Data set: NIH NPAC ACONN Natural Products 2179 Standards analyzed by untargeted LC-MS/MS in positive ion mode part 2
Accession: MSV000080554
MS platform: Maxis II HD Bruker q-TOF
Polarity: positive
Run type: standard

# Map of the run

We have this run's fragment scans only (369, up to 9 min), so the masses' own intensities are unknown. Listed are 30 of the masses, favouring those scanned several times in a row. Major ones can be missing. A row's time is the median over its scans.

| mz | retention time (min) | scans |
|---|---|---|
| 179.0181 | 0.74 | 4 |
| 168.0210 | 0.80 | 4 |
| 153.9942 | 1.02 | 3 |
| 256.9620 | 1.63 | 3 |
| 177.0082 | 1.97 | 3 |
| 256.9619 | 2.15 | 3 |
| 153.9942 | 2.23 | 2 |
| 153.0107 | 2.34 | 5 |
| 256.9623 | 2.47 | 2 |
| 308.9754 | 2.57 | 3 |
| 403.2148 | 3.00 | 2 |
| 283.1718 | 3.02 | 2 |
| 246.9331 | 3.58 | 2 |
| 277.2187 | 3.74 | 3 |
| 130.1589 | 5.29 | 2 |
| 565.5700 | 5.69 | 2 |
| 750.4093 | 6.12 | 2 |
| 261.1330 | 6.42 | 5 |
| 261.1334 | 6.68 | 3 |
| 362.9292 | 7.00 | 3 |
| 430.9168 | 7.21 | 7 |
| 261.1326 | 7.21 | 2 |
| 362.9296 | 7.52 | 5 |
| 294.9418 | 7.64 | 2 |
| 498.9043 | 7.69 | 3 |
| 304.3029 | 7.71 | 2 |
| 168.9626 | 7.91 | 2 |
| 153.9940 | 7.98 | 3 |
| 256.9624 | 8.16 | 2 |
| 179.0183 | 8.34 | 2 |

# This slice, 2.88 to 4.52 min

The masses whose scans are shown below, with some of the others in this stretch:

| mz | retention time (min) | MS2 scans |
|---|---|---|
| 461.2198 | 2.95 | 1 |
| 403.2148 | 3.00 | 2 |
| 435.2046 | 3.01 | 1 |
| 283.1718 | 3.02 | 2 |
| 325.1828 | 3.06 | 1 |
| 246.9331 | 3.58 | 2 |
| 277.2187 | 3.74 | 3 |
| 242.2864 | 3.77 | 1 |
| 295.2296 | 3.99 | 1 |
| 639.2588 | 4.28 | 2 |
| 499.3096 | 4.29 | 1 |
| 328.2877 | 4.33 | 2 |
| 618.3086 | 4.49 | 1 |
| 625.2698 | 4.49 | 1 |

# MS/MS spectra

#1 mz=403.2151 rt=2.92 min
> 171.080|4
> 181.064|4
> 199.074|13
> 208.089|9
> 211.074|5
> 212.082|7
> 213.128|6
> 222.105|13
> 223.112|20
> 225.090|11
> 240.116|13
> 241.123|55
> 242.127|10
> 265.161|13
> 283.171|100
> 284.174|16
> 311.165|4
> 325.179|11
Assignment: Likely formula C23H30O6 ([M+H]+, ion C23H31O6+). Likely class: Prenol lipids.

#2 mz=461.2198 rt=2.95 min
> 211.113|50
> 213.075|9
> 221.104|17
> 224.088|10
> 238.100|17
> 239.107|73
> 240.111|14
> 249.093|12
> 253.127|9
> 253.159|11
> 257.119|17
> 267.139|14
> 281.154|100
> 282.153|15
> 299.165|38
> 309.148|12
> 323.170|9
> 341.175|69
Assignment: Ion formula C25H33O8+; adduct and structure open.
Ranked candidates:
  COC(=O)C1(C)CCC(OC(C)=O)C2(C)c3c(O)cc(C(C)C)cc3C(=O)C(OC(C)=O)C12 as [M+H]+ 8%
  COC(=O)C1(C)C(O)CC(OC(C)=O)C2(C)c3c(O)cc(C(C)C)cc3C(O)C(OC(C)=O)C12 as [M+H-H2O]+ 3%
  other 89%

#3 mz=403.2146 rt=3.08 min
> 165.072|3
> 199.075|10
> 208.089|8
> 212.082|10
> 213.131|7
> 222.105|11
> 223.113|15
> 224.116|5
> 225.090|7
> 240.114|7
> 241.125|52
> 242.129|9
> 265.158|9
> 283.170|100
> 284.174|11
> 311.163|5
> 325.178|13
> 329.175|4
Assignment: Likely formula C23H30O6 ([M+H]+, ion C23H31O6+). Likely class: Prenol lipids.

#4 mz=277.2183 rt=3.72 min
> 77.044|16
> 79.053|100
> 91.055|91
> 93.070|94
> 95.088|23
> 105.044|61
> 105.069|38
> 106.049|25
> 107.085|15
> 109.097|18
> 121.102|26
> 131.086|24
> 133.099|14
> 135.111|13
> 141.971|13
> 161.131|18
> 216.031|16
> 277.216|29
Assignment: Ion formula C18H29O2+; adduct and structure open.
Ranked candidates for C18H28O2 [M+H]+:
  Bolandiol, CC12CCC3C4CCC(O)C=C4CCC3C1CCC2O 11%
  19-Nor-5-androstenediol, CC12CCC3C4CCC(O)CC4=CCC3C1CCC2O 7%
  other 82%

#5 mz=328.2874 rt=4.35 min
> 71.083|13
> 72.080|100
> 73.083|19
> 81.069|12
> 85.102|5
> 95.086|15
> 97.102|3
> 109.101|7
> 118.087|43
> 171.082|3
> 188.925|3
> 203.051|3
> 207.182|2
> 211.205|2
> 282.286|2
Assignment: Likely formula C19H37NO3 ([M+H]+, ion C19H38NO3+).

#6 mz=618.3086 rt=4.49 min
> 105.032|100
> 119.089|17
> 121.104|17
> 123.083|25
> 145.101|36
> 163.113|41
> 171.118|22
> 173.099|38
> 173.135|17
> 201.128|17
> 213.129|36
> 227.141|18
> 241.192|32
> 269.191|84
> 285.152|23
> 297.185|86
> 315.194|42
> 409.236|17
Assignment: Ion formula C36H44NO8+; adduct and structure open. Likely class: Prenol lipids.

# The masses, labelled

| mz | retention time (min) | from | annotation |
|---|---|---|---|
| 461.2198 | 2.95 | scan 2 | C25H33O8+ |
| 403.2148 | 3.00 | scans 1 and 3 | probably C23H30O6 [M+H]+ |
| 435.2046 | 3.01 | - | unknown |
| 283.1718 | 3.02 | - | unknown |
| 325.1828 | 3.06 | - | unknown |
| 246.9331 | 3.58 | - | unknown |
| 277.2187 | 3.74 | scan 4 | C18H29O2+ |
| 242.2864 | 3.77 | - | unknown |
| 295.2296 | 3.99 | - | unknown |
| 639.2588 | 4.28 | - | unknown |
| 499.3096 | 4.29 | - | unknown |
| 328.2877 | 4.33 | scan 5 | probably C19H37NO3 [M+H]+ |
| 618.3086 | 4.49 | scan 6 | C36H44NO8+ |
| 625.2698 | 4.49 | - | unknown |